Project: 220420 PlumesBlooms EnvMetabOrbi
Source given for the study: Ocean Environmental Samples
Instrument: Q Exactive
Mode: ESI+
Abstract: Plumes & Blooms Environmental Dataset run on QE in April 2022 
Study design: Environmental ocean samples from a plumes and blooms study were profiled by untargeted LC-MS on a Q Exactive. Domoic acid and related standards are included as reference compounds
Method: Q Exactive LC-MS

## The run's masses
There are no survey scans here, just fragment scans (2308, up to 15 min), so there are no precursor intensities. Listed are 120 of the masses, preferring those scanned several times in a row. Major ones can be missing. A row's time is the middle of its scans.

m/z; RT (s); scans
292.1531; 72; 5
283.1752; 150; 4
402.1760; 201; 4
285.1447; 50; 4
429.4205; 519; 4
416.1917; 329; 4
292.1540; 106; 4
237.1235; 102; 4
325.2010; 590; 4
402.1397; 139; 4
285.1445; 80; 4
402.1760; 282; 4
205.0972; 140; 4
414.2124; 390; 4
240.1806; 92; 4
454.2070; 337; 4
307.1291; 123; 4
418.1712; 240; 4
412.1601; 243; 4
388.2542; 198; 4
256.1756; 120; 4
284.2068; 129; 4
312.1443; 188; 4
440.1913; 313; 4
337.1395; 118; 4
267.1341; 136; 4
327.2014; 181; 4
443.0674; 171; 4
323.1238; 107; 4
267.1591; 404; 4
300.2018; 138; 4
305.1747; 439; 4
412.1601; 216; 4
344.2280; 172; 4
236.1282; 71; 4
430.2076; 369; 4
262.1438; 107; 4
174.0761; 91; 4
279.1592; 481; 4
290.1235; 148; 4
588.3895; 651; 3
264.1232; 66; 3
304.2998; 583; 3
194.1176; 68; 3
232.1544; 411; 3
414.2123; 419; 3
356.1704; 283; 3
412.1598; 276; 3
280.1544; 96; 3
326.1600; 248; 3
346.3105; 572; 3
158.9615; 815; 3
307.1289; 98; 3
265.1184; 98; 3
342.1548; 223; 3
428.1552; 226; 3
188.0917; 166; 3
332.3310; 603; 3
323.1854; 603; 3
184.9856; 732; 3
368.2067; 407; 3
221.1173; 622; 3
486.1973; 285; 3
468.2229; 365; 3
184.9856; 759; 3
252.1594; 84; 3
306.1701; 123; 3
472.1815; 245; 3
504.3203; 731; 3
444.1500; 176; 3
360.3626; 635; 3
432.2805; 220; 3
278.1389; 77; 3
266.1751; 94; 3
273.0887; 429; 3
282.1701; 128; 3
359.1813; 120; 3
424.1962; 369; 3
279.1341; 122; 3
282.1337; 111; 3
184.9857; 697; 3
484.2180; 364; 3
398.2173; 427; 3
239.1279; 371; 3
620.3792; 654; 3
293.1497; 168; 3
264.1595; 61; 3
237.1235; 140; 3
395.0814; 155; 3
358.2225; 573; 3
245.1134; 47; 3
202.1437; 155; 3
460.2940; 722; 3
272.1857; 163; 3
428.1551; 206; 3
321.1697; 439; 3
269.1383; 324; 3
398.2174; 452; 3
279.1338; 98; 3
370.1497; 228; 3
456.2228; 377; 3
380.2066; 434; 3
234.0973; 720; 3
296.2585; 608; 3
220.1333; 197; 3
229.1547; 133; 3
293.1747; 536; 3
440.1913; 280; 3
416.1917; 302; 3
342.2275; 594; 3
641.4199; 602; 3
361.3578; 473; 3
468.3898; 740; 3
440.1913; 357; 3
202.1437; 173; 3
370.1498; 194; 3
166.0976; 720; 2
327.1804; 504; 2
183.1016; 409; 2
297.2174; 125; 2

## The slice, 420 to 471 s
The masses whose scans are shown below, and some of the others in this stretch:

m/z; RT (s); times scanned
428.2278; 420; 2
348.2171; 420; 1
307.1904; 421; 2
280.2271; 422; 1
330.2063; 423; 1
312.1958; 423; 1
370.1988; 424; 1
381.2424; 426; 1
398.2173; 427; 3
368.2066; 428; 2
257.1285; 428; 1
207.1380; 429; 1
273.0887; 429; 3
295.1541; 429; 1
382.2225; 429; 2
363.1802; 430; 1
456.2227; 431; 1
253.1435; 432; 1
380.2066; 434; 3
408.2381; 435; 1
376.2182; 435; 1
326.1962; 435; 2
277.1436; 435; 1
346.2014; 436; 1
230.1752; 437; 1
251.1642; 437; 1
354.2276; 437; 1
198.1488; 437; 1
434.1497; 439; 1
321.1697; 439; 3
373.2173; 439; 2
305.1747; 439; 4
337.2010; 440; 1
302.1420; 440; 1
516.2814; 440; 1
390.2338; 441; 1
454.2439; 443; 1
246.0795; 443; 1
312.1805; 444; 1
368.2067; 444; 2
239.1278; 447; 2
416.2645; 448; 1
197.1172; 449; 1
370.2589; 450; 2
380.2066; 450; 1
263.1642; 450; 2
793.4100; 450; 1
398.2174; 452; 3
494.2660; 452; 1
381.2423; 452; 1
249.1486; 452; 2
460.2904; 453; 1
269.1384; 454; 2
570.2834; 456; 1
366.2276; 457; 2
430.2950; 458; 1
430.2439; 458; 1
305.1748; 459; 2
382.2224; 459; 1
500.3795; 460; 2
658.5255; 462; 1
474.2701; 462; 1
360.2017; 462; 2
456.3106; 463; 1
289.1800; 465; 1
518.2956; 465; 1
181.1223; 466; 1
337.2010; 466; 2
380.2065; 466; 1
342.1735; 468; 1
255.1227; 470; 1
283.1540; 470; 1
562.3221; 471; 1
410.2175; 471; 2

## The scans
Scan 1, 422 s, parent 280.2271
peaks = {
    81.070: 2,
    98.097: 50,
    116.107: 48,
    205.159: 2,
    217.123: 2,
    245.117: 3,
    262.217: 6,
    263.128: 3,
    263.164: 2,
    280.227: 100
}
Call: Ion C17H30NO2+, likely [M+H]+ of C17H29NO2; structure open. Class: Benzene and substituted derivatives.
Peak assignments:
  98.097: C6H12N+
  116.107: C6H14NO+
  205.159: C14H21O+ (loss of C3H9NO)
  262.217: C17H28NO+ (loss of H2O)
  280.227: C17H30NO2+ (precursor)

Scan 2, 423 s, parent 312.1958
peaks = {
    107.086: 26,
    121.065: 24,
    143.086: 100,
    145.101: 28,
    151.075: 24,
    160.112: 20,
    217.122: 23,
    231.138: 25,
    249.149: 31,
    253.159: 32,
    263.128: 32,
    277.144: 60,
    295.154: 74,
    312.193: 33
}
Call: Ion formula C20H26NO2+; adduct and structure open. This ion alone may not settle the call.
Peak assignments:
  107.086: C8H11+
  121.065: C8H9O+
  143.086: C11H11+
  145.101: C11H13+
  151.075: C9H11O2+
  160.112: C11H14N+
  217.122: C14H17O2+ (loss of C6H9N)
  231.138: C15H19O2+ (loss of C5H7N)
  253.159: C18H21O+ (loss of C2H5NO)
  312.193: C20H26NO2+ (precursor)

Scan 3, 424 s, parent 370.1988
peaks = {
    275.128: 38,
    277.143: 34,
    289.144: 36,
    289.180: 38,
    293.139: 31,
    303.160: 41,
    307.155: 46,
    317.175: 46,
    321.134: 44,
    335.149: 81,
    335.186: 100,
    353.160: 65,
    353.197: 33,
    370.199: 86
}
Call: Best ion formula, uncertain: C20H29NNaO4+.
Peak assignments:
  275.128: C16H19O4+ (loss of C4H10NNa)
  277.143: C16H21O4+ (loss of C4H8NNa)
  289.144: C17H21O4+ (loss of C3H8NNa)
  289.180: C18H25O3+ (loss of C2H4NNaO)
  303.160: C18H23O4+ (loss of C2H6NNa)
  317.175: C19H25O4+ (loss of CH4NNa)
  353.197: C20H28NNaO3+•
  370.199: C20H29NNaO4+ (precursor)

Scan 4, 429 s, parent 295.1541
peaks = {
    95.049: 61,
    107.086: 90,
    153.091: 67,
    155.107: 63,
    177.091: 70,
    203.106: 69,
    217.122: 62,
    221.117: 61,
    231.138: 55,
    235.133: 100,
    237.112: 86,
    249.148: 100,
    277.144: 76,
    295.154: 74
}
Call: Ion formula C16H23O5+; adduct and structure open.
Peak assignments:
  95.049: C6H7O+
  107.086: C8H11+
  153.091: C9H13O2+
  155.107: C9H15O2+
  177.091: C11H13O2+
  203.106: C13H15O2+ (loss of C3H8O3)
  217.122: C14H17O2+ (loss of C2H6O3)
  221.117: C13H17O3+ (loss of C3H6O2)
  231.138: C15H19O2+ (loss of CH2O2 + H2O)
  235.133: C14H19O3+ (loss of C2H4O2)
  237.112: C13H17O4+ (loss of C3H6O)
  249.148: C15H21O3+ (loss of CH2O2)
  277.144: C16H21O4+ (loss of H2O)
  295.154: C16H23O5+ (precursor)

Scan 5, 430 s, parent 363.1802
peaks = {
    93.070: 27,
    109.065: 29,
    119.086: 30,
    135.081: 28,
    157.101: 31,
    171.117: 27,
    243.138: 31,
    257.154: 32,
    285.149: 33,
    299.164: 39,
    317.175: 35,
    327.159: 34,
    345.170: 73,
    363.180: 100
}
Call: Ion formula C20H27O6+; adduct and structure open.
Peak assignments:
  93.070: C7H9+
  109.065: C7H9O+
  119.086: C9H11+
  135.081: C9H11O+
  157.101: C12H13+
  171.117: C13H15+
  243.138: C16H19O2+
  257.154: C17H21O2+
  285.149: C18H21O3+ (loss of C2H6O3)
  299.164: C19H23O3+ (loss of CH2O2 + H2O)
  317.175: C19H25O4+ (loss of CH2O2)
  327.159: C20H23O4+ (loss of 2 H2O)
  345.170: C20H25O5+ (loss of H2O)
  363.180: C20H27O6+ (precursor)

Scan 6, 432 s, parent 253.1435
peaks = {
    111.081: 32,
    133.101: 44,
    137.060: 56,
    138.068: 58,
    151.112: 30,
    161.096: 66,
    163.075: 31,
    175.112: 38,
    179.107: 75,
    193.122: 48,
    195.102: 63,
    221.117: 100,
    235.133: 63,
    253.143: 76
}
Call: Ion formula C14H21O4+; adduct and structure open.
Peak assignments:
  111.081: C7H11O+
  133.101: C10H13+
  137.060: C8H9O2+
  138.068: C8H10O2+•
  151.112: C10H15O+
  161.096: C11H13O+ (loss of C3H8O3)
  163.075: C10H11O2+ (loss of C4H10O2)
  175.112: C12H15O+ (loss of C2H6O3)
  179.107: C11H15O2+ (loss of C3H6O2)
  193.122: C12H17O2+ (loss of C2H4O2)
  195.102: C11H15O3+ (loss of C3H6O)
  221.117: C13H17O3+ (loss of CH4O)
  235.133: C14H19O3+ (loss of H2O)
  253.143: C14H21O4+ (precursor)

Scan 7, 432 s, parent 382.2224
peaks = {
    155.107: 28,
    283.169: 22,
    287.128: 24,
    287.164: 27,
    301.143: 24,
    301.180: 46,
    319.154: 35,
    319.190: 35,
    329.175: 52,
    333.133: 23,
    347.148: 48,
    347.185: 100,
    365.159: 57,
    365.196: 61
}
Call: Ion C20H32NO6+, likely [M+NH4]+ of C20H28O6; structure open.
Peak assignments:
  155.107: C9H15O2+
  283.169: C19H23O2+
  287.128: C17H19O4+
  287.164: C18H23O3+
  301.143: C18H21O4+
  301.180: C19H25O3+
  319.154: C18H23O5+
  319.190: C19H27O4+ (loss of CH5NO2)
  329.175: C20H25O4+ (loss of 2 H2O + NH3)
  347.185: C20H27O5+ (loss of H2O + NH3)
  365.196: C20H29O6+ (loss of NH3)

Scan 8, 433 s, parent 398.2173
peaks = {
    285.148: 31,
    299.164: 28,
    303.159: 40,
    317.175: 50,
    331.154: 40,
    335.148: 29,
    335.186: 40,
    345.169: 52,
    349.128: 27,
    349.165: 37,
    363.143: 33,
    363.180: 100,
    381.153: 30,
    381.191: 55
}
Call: Ion C20H32NO7+, likely [M+NH4]+ of C20H28O7; structure open.
Peak assignments:
  285.148: C18H21O3+
  299.164: C19H23O3+
  303.159: C18H23O4+
  317.175: C19H25O4+
  331.154: C19H23O5+
  335.148: C18H23O6+
  335.186: C19H27O5+ (loss of CH5NO2)
  345.169: C20H25O5+ (loss of 2 H2O + NH3)
  349.165: C19H25O6+
  363.180: C20H27O6+ (loss of H2O + NH3)
  381.191: C20H29O7+ (loss of NH3)

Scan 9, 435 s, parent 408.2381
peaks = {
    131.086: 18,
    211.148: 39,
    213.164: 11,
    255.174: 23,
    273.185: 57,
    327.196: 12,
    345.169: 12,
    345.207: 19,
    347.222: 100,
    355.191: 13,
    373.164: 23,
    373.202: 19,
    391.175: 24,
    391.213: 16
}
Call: Ion C22H34NO6+, likely [M+NH4]+ of C22H30O6; structure open.
Peak assignments:
  131.086: C10H11+
  211.148: C16H19+
  213.164: C16H21+
  255.174: C18H23O+
  273.185: C18H25O2+
  327.196: C21H27O3+
  345.169: C20H25O5+
  345.207: C21H29O4+ (loss of CH5NO2)
  347.222: C21H31O4+ (loss of CH3NO2)
  355.191: C22H27O4+ (loss of 2 H2O + NH3)
  373.202: C22H29O5+ (loss of H2O + NH3)

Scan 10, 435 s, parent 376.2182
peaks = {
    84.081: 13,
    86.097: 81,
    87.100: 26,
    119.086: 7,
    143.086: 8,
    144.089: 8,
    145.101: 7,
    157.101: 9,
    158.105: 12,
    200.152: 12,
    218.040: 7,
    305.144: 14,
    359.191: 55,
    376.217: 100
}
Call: Low-mass fragments fit 157.101 C12H13+, 145.101 C11H13+, 143.086 C11H11+, 119.086 C9H11+, 86.097 C5H12N+, 84.081 C5H10N+. No formula scored well. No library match.

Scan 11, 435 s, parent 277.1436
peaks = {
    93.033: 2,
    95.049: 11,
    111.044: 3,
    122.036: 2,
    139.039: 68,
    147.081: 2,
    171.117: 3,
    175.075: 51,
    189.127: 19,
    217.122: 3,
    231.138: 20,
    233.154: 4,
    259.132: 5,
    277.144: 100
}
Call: Ion formula C16H21O4+; adduct and structure open.
Peak assignments:
  95.049: C6H7O+
  139.039: C7H7O3+
  175.075: C11H11O2+
  189.127: C13H17O+ (loss of C3H4O3)
  217.122: C14H17O2+ (loss of C2H4O2)
  231.138: C15H19O2+ (loss of CH2O2)
  233.154: C15H21O2+ (loss of CO2)
  259.132: C16H19O3+ (loss of H2O)
  277.144: C16H21O4+ (precursor)

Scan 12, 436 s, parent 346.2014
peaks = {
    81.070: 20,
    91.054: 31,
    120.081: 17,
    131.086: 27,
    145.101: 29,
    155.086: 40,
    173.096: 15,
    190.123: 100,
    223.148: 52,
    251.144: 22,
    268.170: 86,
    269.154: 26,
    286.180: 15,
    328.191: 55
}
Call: Ion formula C20H28NO4+; adduct and structure open.
Peak assignments:
  81.070: C6H9+
  91.054: C7H7+
  120.081: C8H10N+
  131.086: C10H11+
  145.101: C11H13+
  155.086: C12H11+
  173.096: C12H13O+
  190.123: C12H16NO+
  223.148: C17H19+
  251.144: C18H19O+
  268.170: C18H22NO+ (loss of C2H6O3)
  269.154: C18H21O2+ (loss of C2H7NO2)
  286.180: C18H24NO2+ (loss of C2H4O2)
  328.191: C20H26NO3+ (loss of H2O)

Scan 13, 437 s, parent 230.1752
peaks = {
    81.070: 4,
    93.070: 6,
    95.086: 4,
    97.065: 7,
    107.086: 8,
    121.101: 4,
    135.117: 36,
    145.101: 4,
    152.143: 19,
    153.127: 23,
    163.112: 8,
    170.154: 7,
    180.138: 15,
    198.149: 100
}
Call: Ion C12H24NO3+, likely [M+H]+ of C12H23NO3; structure open.
Peak assignments:
  81.070: C6H9+
  93.070: C7H9+
  95.086: C7H11+
  97.065: C6H9O+
  107.086: C8H11+
  135.117: C10H15+
  152.143: C10H18N+ (loss of C2H6O3)
  153.127: C10H17O+ (loss of C2H7NO2)
  163.112: C11H15O+
  170.154: C10H20NO+ (loss of C2H4O2)
  180.138: C11H18NO+
  198.149: C11H20NO2+ (loss of CH4O)

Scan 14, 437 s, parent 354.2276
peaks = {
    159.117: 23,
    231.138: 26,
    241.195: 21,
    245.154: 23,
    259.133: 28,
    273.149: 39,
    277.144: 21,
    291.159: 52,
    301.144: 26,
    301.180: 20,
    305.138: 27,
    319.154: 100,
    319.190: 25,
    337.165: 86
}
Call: Ion C19H32NO5+, likely [M+NH4]+ of C19H28O5; structure open.
Peak assignments:
  159.117: C12H15+
  241.195: C18H25+
  245.154: C16H21O2+
  259.133: C16H19O3+
  273.149: C17H21O3+
  277.144: C16H21O4+
  291.159: C17H23O4+
  301.180: C19H25O3+ (loss of 2 H2O + NH3)
  319.190: C19H27O4+ (loss of H2O + NH3)

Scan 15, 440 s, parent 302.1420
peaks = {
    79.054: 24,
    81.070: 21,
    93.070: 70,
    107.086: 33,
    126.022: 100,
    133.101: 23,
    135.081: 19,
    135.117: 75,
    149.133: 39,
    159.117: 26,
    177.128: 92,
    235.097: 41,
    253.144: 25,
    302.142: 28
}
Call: Ion formula C14H24NO4S+; adduct and structure open.
Peak assignments:
  79.054: C6H7+
  81.070: C6H9+
  93.070: C7H9+
  107.086: C8H11+
  126.022: C2H8NO3S+
  133.101: C10H13+
  135.081: C9H11O+
  135.117: C10H15+
  149.133: C11H17+
  159.117: C12H15+
  177.128: C12H17O+
  253.144: C14H21O4+ (loss of H3NS)
  302.142: C14H24NO4S+ (precursor)

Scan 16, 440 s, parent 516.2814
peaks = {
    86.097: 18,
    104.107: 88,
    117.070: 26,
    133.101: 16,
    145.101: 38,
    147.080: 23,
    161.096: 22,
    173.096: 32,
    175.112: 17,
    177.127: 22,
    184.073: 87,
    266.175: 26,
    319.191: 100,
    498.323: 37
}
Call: Low-mass fragments fit 145.101 C11H13+, 133.101 C10H13+, 117.070 C9H9+, 104.107 C5H14NO+, 86.097 C5H12N+. Formula candidates: C25H42NO10+, score 0.24. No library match.

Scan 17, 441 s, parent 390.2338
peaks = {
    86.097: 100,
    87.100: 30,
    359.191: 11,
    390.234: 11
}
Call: Losses from the precursor: CH5N to 359.191. Low-mass fragments fit 86.097 C5H12N+. No formula scored well. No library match.

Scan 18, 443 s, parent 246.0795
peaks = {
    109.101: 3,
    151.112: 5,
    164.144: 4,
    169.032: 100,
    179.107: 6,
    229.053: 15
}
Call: Level 4: C10H16NO4S+.
Peak assignments:
  151.112: C10H15O+ (loss of HNO3S)
  169.032: C8H9O2S+ (loss of C2H7NO2)
  229.053: C10H13O4S+ (loss of NH3)

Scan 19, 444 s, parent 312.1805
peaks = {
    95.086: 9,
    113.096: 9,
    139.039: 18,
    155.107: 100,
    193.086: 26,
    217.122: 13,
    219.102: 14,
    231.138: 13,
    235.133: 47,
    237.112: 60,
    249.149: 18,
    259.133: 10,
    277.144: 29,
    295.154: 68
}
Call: Ion C16H26NO5+, likely [M+NH4]+ of C16H22O5; structure open.
Peak assignments:
  95.086: C7H11+
  113.096: C7H13O+
  139.039: C7H7O3+
  155.107: C9H15O2+
  193.086: C11H13O3+
  217.122: C14H17O2+
  219.102: C13H15O3+
  231.138: C15H19O2+
  235.133: C14H19O3+ (loss of C2H7NO2)
  237.112: C13H17O4+ (loss of C3H9NO)
  249.149: C15H21O3+ (loss of CH5NO2)
  259.133: C16H19O3+ (loss of 2 H2O + NH3)
  277.144: C16H21O4+ (loss of H2O + NH3)
  295.154: C16H23O5+ (loss of NH3)

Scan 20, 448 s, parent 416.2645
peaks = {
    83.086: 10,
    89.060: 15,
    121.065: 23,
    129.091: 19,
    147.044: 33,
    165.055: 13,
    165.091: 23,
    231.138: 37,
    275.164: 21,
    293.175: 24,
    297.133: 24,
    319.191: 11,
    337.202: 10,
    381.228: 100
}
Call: Ion C21H38NO7+, likely [M+NH4]+ of C21H34O7; structure open. Class: Organooxygen compounds.
Peak assignments:
  83.086: C6H11+
  89.060: C4H9O2+
  121.065: C8H9O+
  129.091: C7H13O2+
  147.044: C9H7O2+
  165.055: C9H9O3+
  165.091: C10H13O2+
  319.191: C19H27O4+
  337.202: C19H29O5+
  381.228: C21H33O6+ (loss of H2O + NH3)

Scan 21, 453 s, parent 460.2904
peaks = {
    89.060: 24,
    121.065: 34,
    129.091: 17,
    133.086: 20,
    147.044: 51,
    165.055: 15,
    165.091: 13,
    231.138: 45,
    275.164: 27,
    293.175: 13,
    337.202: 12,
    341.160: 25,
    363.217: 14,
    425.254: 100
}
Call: Ion C23H42NO8+, likely [M+NH4]+ of C23H38O8; structure open.
Peak assignments:
  89.060: C4H9O2+
  121.065: C8H9O+
  129.091: C7H13O2+
  133.086: C6H13O3+
  147.044: C9H7O2+
  165.055: C9H9O3+
  165.091: C10H13O2+
  231.138: C15H19O2+
  363.217: C21H31O5+
  425.254: C23H37O7+ (loss of H2O + NH3)

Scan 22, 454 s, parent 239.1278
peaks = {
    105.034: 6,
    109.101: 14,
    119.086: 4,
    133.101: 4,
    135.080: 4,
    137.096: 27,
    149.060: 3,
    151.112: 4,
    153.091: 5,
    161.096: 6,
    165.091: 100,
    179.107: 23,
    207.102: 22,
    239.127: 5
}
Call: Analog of Methyl jasmonate (CCC=CCC1C(=O)CCC1CC(=O)OC); mass difference +13.9793, +O -H2. That gives C13H18O4 ([M+H]+). The scaffold is a hypothesis.
Peak assignments:
  105.034: C7H5O+
  109.101: C8H13+
  119.086: C9H11+
  133.101: C10H13+
  135.080: C9H11O+
  137.096: C9H13O+
  151.112: C10H15O+ (loss of C3H4O3)
  161.096: C11H13O+ (loss of C2H6O3)
  165.091: C10H13O2+ (loss of C3H6O2)
  179.107: C11H15O2+ (loss of C2H4O2)
  207.102: C12H15O3+ (loss of CH4O)
  239.127: C13H19O4+ (precursor)

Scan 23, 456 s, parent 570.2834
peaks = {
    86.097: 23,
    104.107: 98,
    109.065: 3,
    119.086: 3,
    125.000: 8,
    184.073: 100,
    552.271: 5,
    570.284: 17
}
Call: Tentatively the lipid LPS 22:6 (C28H44NO9P, [M+H]+).
Peak assignments:
  86.097: C5H12N+
  104.107: C5H14NO+
  125.000: C2H6O4P+
  184.073: C5H15NO4P+
  570.284: C28H45NO9P+ (precursor)

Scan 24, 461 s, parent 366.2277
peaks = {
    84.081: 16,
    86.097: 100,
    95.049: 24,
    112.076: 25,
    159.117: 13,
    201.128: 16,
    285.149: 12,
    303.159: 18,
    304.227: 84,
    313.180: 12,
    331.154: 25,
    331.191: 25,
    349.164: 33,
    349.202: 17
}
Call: Ion formula C20H32NO5+; adduct and structure open.
Peak assignments:
  95.049: C6H7O+
  159.117: C12H15+
  201.128: C14H17O+
  285.149: C18H21O3+
  303.159: C18H23O4+
  304.227: C19H30NO2+ (loss of CH2O3)
  313.180: C20H25O3+ (loss of 2 H2O + NH3)
  331.191: C20H27O4+ (loss of H2O + NH3)
  349.202: C20H29O5+ (loss of NH3)

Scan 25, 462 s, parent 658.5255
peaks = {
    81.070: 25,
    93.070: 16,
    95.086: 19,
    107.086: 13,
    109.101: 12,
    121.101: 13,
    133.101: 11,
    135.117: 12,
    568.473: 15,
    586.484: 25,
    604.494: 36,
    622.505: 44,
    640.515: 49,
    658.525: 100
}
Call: Ion formula C37H72NO8+; adduct and structure open.
Peak assignments:
  81.070: C6H9+
  93.070: C7H9+
  95.086: C7H11+
  107.086: C8H11+
  109.101: C8H13+
  121.101: C9H13+
  133.101: C10H13+
  135.117: C10H15+
  568.473: C37H62NO3+
  586.484: C37H64NO4+
  604.494: C37H66NO5+ (loss of 3 H2O)
  622.505: C37H68NO6+ (loss of 2 H2O)
  640.515: C37H70NO7+ (loss of H2O)
  658.525: C37H72NO8+ (precursor)

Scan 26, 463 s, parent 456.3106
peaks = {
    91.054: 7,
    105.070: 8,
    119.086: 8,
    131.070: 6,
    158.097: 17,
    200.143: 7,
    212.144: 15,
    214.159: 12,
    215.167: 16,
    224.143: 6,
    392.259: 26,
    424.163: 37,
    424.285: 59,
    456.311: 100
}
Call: Ion formula C28H42NO4+; adduct and structure open.
Peak assignments:
  91.054: C7H7+
  105.070: C8H9+
  119.086: C9H11+
  131.070: C6H11O3+
  158.097: C11H12N+
  200.143: C14H18N+
  212.144: C15H18N+
  214.159: C15H20N+
  215.167: C15H21N+•
  224.143: C16H18N+
  392.259: C26H34NO2+
  424.285: C27H38NO3+ (loss of CH4O)
  456.311: C28H42NO4+ (precursor)

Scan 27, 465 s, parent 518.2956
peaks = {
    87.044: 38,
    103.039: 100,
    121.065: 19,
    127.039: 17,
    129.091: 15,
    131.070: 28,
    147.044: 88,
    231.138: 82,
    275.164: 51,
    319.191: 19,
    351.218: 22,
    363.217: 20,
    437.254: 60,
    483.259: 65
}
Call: Ion C25H44NO10+, likely [M+NH4]+ of C25H40O10; structure open.
Peak assignments:
  87.044: C4H7O2+
  103.039: C4H7O3+
  121.065: C8H9O+
  127.039: C6H7O3+
  129.091: C7H13O2+
  131.070: C6H11O3+
  147.044: C9H7O2+
  231.138: C15H19O2+
  275.164: C17H23O3+
  351.218: C20H31O5+
  437.254: C24H37O7+
  483.259: C25H39O9+ (loss of H2O + NH3)

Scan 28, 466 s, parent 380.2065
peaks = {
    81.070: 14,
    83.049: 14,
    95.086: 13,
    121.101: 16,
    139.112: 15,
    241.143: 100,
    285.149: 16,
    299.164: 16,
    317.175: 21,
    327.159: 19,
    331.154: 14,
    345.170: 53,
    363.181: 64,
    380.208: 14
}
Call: Ion C20H30NO6+, likely [M+NH4]+ of C20H26O6; structure open.
Peak assignments:
  81.070: C6H9+
  83.049: C5H7O+
  95.086: C7H11+
  121.101: C9H13+
  139.112: C9H15O+
  241.143: C13H21O4+
  285.149: C18H21O3+
  299.164: C19H23O3+
  317.175: C19H25O4+ (loss of CH5NO2)
  327.159: C20H23O4+ (loss of 2 H2O + NH3)
  331.154: C19H23O5+
  345.170: C20H25O5+ (loss of H2O + NH3)
  363.181: C20H27O6+ (loss of NH3)
  380.208: C20H30NO6+ (precursor)

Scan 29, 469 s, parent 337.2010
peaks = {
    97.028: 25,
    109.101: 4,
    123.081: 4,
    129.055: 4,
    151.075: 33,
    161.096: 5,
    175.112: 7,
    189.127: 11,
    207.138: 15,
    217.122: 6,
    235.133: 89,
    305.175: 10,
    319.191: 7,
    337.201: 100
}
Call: Ion C19H29O5+, likely [M+H]+ of C19H28O5; structure open.
Peak assignments:
  97.028: C5H5O2+
  109.101: C8H13+
  123.081: C8H11O+
  129.055: C6H9O3+
  151.075: C9H11O2+
  161.096: C11H13O+
  175.112: C12H15O+
  189.127: C13H17O+
  207.138: C13H19O2+
  217.122: C14H17O2+
  235.133: C14H19O3+
  305.175: C18H25O4+ (loss of CH4O)
  319.191: C19H27O4+ (loss of H2O)
  337.201: C19H29O5+ (precursor)

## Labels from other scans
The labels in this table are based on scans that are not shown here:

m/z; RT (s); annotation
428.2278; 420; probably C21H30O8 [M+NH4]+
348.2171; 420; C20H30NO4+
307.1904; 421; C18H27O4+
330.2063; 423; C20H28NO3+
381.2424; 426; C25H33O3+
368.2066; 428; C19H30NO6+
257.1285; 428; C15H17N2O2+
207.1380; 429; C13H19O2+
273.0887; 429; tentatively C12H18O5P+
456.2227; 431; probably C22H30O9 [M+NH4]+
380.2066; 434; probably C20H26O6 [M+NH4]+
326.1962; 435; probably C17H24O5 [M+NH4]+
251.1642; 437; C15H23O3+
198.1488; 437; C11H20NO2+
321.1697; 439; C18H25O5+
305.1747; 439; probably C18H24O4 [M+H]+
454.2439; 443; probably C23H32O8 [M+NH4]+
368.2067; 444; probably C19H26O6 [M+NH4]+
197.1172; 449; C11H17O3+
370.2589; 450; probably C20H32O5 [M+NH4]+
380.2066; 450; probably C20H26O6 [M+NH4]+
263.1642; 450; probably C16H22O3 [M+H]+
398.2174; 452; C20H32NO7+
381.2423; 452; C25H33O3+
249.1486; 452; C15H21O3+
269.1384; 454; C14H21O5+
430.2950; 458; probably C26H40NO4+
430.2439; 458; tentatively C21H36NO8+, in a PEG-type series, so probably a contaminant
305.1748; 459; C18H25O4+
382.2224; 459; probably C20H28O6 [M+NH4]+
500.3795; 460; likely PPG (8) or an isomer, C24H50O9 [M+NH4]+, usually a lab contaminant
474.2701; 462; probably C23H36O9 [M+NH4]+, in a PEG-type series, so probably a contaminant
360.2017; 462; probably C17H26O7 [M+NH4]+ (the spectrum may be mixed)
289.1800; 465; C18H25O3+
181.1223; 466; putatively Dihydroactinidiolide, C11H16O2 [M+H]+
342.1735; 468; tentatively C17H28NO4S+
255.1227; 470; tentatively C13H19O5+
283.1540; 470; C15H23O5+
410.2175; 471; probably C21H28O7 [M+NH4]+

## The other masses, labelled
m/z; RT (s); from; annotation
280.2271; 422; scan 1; probably C17H29NO2 [M+H]+
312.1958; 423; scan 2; probably C20H26NO2+
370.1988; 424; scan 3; tentatively C20H29NNaO4+
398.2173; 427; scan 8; probably C20H28O7 [M+NH4]+
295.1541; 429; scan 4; C16H23O5+
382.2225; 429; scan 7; probably C20H28O6 [M+NH4]+
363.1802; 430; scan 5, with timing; probably [M+H-H2O]+ of the molecule that gives 398.2173 (C20H28O7)
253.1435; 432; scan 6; C14H21O4+
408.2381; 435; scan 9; probably C22H30O6 [M+NH4]+
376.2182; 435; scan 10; unassigned
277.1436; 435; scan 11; C16H21O4+
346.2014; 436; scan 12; C20H28NO4+
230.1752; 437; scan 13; probably C12H23NO3 [M+H]+
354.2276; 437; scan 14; probably C19H28O5 [M+NH4]+
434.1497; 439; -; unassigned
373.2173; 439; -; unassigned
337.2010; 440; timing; probably [M+H]+ of the molecule that gives 354.2276 (C19H28O5)
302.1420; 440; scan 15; C14H24NO4S+
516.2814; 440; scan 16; unassigned
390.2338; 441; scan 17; unassigned
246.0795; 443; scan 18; C10H16NO4S+
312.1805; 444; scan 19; probably C16H22O5 [M+NH4]+
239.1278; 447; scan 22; probably C13H18O4 [M+H]+
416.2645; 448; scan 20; probably C21H34O7 [M+NH4]+
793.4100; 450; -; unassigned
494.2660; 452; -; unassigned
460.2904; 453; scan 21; probably C23H38O8 [M+NH4]+
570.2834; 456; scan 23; tentatively LPS 22:6, C28H44NO9P [M+H]+
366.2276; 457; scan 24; C20H32NO5+
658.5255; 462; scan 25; C37H72NO8+
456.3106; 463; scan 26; C28H42NO4+
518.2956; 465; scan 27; probably C25H40O10 [M+NH4]+, in a PEG-type series, so probably a contaminant
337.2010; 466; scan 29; probably C19H28O5 [M+H]+
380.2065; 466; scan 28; probably C20H26O6 [M+NH4]+
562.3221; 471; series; probably an ethoxylated polymer, in a series with steps of C2H4O

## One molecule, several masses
- At 427 s, 2 masses probably come from one molecule, C20H28O7: 398.2173 [M+NH4]+ and 363.1802 [M+H-H2O]+.
- At 437 s, 2 masses probably come from one molecule, C19H28O5: 354.2276 [M+NH4]+ and 337.2010 [M+H]+.